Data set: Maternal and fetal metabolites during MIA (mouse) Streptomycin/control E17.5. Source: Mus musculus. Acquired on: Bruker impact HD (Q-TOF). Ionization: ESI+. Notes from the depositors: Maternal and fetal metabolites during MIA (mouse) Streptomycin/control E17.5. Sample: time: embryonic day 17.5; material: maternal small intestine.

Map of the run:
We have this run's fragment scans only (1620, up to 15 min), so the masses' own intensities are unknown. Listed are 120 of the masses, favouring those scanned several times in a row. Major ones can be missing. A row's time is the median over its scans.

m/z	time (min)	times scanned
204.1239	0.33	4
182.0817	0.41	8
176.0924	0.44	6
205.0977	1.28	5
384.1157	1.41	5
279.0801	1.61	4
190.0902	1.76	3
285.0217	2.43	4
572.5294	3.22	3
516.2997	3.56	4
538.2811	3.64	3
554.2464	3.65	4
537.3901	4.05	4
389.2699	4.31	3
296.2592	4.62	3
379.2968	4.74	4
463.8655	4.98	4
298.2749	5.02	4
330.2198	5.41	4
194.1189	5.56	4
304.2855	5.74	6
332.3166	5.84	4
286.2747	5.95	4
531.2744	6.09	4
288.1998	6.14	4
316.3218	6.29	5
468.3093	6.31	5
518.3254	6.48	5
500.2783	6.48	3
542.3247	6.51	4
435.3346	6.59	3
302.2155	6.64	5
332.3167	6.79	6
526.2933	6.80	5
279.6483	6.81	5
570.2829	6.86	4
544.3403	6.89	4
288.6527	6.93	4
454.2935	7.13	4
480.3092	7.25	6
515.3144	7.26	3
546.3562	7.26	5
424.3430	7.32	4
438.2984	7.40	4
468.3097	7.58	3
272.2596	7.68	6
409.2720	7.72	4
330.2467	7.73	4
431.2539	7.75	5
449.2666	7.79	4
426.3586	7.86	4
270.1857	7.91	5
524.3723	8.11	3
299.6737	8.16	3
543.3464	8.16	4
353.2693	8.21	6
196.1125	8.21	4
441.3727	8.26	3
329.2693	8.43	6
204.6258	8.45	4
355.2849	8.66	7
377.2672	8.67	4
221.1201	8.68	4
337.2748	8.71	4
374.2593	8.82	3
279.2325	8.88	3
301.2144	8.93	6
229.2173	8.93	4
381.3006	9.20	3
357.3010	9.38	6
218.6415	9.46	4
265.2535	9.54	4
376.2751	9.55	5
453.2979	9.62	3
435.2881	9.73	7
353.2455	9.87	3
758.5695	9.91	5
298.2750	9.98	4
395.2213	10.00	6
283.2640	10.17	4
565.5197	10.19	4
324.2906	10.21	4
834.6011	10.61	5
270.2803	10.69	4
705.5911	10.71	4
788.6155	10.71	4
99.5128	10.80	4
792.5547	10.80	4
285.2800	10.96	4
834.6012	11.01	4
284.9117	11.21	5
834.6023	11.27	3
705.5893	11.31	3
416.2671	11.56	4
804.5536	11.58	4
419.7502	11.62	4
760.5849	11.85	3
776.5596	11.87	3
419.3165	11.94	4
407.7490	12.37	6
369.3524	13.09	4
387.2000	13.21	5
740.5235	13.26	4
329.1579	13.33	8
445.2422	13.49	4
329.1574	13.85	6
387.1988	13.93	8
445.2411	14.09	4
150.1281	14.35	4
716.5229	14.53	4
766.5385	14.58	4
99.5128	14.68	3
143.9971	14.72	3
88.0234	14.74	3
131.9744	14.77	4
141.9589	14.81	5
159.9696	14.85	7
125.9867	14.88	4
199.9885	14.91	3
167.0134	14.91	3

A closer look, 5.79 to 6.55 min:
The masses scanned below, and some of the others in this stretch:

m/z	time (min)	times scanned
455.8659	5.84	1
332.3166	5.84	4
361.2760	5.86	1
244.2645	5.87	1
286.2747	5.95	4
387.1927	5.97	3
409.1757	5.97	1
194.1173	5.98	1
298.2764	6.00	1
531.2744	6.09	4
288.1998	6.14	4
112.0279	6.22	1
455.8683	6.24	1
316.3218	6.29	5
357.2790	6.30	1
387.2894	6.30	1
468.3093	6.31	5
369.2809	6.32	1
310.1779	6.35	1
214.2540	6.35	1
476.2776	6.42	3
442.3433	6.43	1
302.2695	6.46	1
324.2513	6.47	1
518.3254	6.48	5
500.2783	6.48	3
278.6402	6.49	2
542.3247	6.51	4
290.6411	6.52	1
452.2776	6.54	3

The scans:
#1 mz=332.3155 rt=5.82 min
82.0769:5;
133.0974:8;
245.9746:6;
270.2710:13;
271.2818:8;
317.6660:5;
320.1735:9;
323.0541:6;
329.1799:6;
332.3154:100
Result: Tentative composition C19H42NO3+. This scan alone may not settle the call.

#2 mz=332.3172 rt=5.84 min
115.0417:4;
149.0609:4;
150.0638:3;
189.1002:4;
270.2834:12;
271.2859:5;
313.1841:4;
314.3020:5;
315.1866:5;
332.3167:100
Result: Tentative composition C19H42NO3+. This scan alone may not settle the call.

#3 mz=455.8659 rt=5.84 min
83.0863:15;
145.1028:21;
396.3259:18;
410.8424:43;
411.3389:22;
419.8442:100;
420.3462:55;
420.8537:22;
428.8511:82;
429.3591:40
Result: Tentative composition C14H6BrCl2NNaO6+. Some main peaks are unassigned, so the spectrum may be mixed.

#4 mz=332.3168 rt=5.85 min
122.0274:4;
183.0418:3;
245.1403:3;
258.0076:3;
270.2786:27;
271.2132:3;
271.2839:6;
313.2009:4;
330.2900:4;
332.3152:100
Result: Tentative composition C19H42NO3+.

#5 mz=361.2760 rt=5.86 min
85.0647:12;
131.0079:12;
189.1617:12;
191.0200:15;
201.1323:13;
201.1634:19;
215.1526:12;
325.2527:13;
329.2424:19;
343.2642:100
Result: Tentative composition C23H37O3+. This scan alone may not settle the call. Some main peaks are unassigned, so the spectrum may be mixed.

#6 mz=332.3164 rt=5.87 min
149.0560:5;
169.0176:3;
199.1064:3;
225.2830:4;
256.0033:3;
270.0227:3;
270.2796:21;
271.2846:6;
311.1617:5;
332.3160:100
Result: Ion formula C19H42NO3+; adduct and structure open.

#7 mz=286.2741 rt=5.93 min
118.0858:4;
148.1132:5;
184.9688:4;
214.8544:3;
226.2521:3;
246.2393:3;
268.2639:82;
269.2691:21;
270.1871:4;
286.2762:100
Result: Ion C17H36NO2+, likely [M+H]+ of C17H35NO2; structure open. Confidence 0.79.
Assigned peaks: 118.0858 = C5H12NO2+; 268.2639 = C17H34NO+ loss of H2O; 286.2762 = precursor

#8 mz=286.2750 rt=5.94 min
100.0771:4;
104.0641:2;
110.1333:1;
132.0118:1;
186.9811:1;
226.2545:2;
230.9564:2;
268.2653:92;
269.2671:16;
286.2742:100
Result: Ion formula C17H36NO2+; adduct and structure open. This scan alone may not settle the call.

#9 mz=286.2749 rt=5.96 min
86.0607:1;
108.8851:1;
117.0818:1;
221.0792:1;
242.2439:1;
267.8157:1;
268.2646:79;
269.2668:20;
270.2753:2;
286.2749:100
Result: Ion C17H36NO2+, likely [M+H]+ of C17H35NO2; structure open. This scan alone may not settle the call. Confidence 0.74.
Assigned peaks: 268.2646 = C17H34NO+ loss of H2O; 286.2749 = precursor

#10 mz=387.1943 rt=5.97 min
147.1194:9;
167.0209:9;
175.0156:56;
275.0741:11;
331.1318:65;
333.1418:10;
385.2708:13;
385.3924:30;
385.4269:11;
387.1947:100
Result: Neutral losses: C4H8 to 331.1318.

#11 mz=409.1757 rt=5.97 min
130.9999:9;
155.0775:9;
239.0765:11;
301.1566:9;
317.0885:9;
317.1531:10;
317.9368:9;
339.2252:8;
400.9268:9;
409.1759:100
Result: Tentative composition C21H26N2NaO5+. This ion alone may not settle the call.

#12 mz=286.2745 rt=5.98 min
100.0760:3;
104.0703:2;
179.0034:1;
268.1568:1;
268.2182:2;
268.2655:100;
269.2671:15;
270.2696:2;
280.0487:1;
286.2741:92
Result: Ion formula C17H36NO2+; adduct and structure open. This scan alone may not settle the call.

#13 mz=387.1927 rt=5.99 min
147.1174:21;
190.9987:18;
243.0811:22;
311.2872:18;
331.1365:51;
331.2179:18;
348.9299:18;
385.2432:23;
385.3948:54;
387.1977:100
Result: Small ions: 147.1174 C11H15+.

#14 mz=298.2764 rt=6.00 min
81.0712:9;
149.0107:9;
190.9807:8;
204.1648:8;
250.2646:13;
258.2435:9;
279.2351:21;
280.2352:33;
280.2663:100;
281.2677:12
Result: Tentative composition C18H36NO2+. This scan alone may not settle the call.

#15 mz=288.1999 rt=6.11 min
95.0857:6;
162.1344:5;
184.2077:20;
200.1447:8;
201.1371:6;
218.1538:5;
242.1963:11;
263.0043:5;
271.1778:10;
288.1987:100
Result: Tentative composition C15H30NO2S+. This scan alone may not settle the call.

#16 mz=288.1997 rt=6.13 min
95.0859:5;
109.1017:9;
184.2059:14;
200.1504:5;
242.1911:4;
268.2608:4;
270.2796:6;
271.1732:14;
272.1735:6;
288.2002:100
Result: Tentative composition C15H30NO2S+.

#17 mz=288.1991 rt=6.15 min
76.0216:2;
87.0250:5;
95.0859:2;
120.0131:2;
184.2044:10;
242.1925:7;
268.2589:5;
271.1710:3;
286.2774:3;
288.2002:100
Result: Tentative composition C15H30NO2S+.

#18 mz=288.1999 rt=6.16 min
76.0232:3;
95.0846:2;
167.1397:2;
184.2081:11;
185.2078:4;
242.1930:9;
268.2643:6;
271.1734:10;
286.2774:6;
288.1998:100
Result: Tentative composition C15H30NO2S+.

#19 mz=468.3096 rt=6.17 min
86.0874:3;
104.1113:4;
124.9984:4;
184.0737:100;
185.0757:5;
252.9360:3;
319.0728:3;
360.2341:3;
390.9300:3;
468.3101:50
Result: Tentative composition C22H47NO7P+. This scan alone may not settle the call. Confidence 0.79.
Assigned peaks: 184.0737 = C5H15NO4P+

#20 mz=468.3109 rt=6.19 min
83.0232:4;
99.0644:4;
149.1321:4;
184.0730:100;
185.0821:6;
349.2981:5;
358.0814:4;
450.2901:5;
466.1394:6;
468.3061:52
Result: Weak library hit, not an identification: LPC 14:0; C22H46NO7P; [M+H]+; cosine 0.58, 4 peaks.

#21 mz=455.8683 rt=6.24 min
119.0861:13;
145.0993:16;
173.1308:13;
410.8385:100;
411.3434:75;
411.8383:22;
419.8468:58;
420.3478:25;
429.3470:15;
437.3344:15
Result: Neutral losses: 2 H2O to 419.8468. Small ions: 119.0861 C9H11+.

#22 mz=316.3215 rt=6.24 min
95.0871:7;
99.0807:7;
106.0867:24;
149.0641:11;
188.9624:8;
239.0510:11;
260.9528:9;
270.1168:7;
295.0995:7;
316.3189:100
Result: Small ions: 106.0867 C4H12NO2+, 99.0807 C6H11O+.

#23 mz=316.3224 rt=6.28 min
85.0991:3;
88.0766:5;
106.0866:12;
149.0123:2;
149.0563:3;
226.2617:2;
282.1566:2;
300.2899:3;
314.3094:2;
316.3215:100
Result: Tentative composition C19H42NO2+.

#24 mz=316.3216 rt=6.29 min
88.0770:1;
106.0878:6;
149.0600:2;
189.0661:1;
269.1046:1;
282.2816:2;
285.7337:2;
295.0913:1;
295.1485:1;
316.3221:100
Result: Tentative composition C19H42NO2+.

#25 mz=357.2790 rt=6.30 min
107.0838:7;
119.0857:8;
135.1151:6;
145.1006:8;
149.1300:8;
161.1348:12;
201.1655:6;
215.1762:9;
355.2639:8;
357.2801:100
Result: Ion formula C24H37O2+; adduct and structure open.

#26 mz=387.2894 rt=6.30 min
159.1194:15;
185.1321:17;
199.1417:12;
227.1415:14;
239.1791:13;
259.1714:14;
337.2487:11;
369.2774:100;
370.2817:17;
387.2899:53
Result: Ion formula C25H39O3+; adduct and structure open.

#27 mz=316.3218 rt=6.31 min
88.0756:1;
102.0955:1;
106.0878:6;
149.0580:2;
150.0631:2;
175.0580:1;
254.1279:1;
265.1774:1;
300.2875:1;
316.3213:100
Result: Tentative composition C19H42NO2+.

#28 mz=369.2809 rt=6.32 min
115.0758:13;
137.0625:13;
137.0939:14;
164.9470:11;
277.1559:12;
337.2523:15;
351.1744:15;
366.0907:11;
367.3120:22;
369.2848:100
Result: Small ions: 115.0758 C6H11O2+.

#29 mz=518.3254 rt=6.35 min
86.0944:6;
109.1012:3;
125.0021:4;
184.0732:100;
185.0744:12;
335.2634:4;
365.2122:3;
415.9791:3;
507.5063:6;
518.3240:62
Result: A weak lead: LPC 18:3, C26H48NO7P, [M+H]+. This scan alone may not settle the call. Confidence 0.55.
Assigned peaks: 184.0732 = C5H15NO4P+; 518.3240 = precursor

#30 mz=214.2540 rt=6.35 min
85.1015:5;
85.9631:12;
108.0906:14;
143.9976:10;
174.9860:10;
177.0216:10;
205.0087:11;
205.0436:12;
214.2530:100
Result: Tentative composition C14H32N+. This scan alone may not settle the call.

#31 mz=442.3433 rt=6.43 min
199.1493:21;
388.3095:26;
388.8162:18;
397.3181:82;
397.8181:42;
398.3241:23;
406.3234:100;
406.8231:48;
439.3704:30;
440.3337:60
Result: Tentative composition C27H44N3O2+.

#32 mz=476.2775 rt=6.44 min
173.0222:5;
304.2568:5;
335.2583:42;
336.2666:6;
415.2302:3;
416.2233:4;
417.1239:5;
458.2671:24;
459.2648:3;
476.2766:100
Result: Fragments are those of a lysophosphatidylethanolamine. Mass fits LPE 18:3, C23H42NO7P, as [M+H]+.
Assigned peaks: 173.0222 = C3H10O6P+; 335.2583 = C21H35O3+; 336.2666 = C17H39NO3P+; 458.2671 = C23H41NO6P+ loss of H2O; 476.2766 = precursor

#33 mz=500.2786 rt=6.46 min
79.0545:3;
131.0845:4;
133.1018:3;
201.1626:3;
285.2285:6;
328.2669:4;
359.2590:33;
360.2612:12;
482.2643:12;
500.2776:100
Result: [M+H]+ of LPE 20:5, C25H42NO7P (rule-based lipid annotation).
Assigned peaks: 79.0545 = C6H7+; 133.1018 = C10H13+; 359.2590 = C23H35O3+; 500.2776 = precursor

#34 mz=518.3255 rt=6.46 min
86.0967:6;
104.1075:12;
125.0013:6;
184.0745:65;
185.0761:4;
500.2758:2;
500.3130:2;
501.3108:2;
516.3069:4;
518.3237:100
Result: LPC 18:3, C26H48NO7P, [M+H]+; lysophosphatidylcholine by its class-specific fragments. Double-bond position and branching are not determined.
Assigned peaks: 86.0967 = C5H12N+; 104.1075 = C5H14NO+; 184.0745 = C5H15NO4P+; 518.3237 = precursor

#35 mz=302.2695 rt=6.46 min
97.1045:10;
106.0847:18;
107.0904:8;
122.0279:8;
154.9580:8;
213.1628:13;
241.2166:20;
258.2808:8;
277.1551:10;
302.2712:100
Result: Tentative composition C17H36NO3+.

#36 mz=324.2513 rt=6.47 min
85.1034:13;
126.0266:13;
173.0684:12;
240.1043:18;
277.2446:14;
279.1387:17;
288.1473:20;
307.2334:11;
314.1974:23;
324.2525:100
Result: Tentative composition C17H35NNaO3+. This ion alone may not settle the call. Some main peaks are unassigned, so the spectrum may be mixed.

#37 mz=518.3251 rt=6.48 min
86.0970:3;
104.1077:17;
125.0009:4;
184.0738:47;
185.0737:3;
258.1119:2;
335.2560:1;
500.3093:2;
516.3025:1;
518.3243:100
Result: Fragments are those of a lysophosphatidylcholine. Mass fits LPC 18:3, C26H48NO7P, as [M+H]+.
Assigned peaks: 86.0970 = C5H12N+; 104.1077 = C5H14NO+; 125.0009 = C2H6O4P+; 184.0738 = C5H15NO4P+; 258.1119 = C15H16NO3+; 518.3243 = precursor

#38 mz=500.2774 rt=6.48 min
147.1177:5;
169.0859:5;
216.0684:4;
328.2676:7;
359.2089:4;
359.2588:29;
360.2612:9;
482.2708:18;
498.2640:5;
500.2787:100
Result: Tentative composition C25H43NO7P+.

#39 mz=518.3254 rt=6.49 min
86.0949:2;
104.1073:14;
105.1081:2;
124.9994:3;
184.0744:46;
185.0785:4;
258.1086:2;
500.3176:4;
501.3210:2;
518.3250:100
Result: [M+H]+ of LPC 18:3, C26H48NO7P (rule-based lipid annotation).
Assigned peaks: 104.1073 = C5H14NO+; 124.9994 = C2H6O4P+; 184.0744 = C5H15NO4P+; 518.3250 = precursor

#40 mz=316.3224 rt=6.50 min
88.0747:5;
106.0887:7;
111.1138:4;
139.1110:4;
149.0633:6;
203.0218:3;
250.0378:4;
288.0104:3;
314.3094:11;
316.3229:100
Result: Tentative composition C19H42NO2+. This scan alone may not settle the call.

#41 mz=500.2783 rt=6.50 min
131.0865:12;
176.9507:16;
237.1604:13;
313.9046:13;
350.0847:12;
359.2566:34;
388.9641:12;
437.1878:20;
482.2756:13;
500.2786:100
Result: Level 3: LPE 20:5 | C25H42NO7P | [M+H]+.
Assigned peaks: 131.0865 = C10H11+; 500.2786 = precursor

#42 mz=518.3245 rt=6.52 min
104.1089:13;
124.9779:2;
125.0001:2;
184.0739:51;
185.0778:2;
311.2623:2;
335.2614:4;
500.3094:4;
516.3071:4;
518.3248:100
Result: A weak lead: LPC 18:3, C26H48NO7P, [M+H]+. This scan alone may not settle the call. Confidence 0.55.
Assigned peaks: 125.0001 = C2H6O4P+; 184.0739 = C5H15NO4P+; 518.3248 = precursor

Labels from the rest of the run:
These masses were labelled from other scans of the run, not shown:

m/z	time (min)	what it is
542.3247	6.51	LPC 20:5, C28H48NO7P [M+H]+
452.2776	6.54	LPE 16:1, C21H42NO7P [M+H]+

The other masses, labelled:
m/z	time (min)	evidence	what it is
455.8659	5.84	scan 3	tentatively C14H6BrCl2NNaO6+ (the spectrum may be mixed)
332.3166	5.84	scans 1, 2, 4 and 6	tentatively C19H42NO3+
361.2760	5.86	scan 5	tentatively C23H37O3+ (the spectrum may be mixed)
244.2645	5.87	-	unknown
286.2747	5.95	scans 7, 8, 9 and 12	probably C17H35NO2 [M+H]+
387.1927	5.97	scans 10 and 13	unknown
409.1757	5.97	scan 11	tentatively C21H26N2NaO5+
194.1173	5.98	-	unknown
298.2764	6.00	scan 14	tentatively C18H36NO2+
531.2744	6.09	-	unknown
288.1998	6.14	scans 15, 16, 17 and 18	tentatively C15H30NO2S+
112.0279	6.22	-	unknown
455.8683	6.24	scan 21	unknown
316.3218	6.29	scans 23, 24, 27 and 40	tentatively C19H42NO2+
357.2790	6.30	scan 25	probably C24H37O2+
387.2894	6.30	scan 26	probably C25H39O3+
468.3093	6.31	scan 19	tentatively C22H47NO7P+
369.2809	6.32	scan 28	unknown
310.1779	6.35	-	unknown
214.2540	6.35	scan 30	tentatively C14H32N+
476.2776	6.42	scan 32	LPE 18:3, C23H42NO7P [M+H]+
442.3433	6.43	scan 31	tentatively C27H44N3O2+
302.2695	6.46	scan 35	tentatively C17H36NO3+
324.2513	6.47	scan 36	tentatively C17H35NNaO3+ (the spectrum may be mixed)
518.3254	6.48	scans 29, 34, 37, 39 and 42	LPC 18:3, C26H48NO7P [M+H]+
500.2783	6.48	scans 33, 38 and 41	LPE 20:5, C25H42NO7P [M+H]+
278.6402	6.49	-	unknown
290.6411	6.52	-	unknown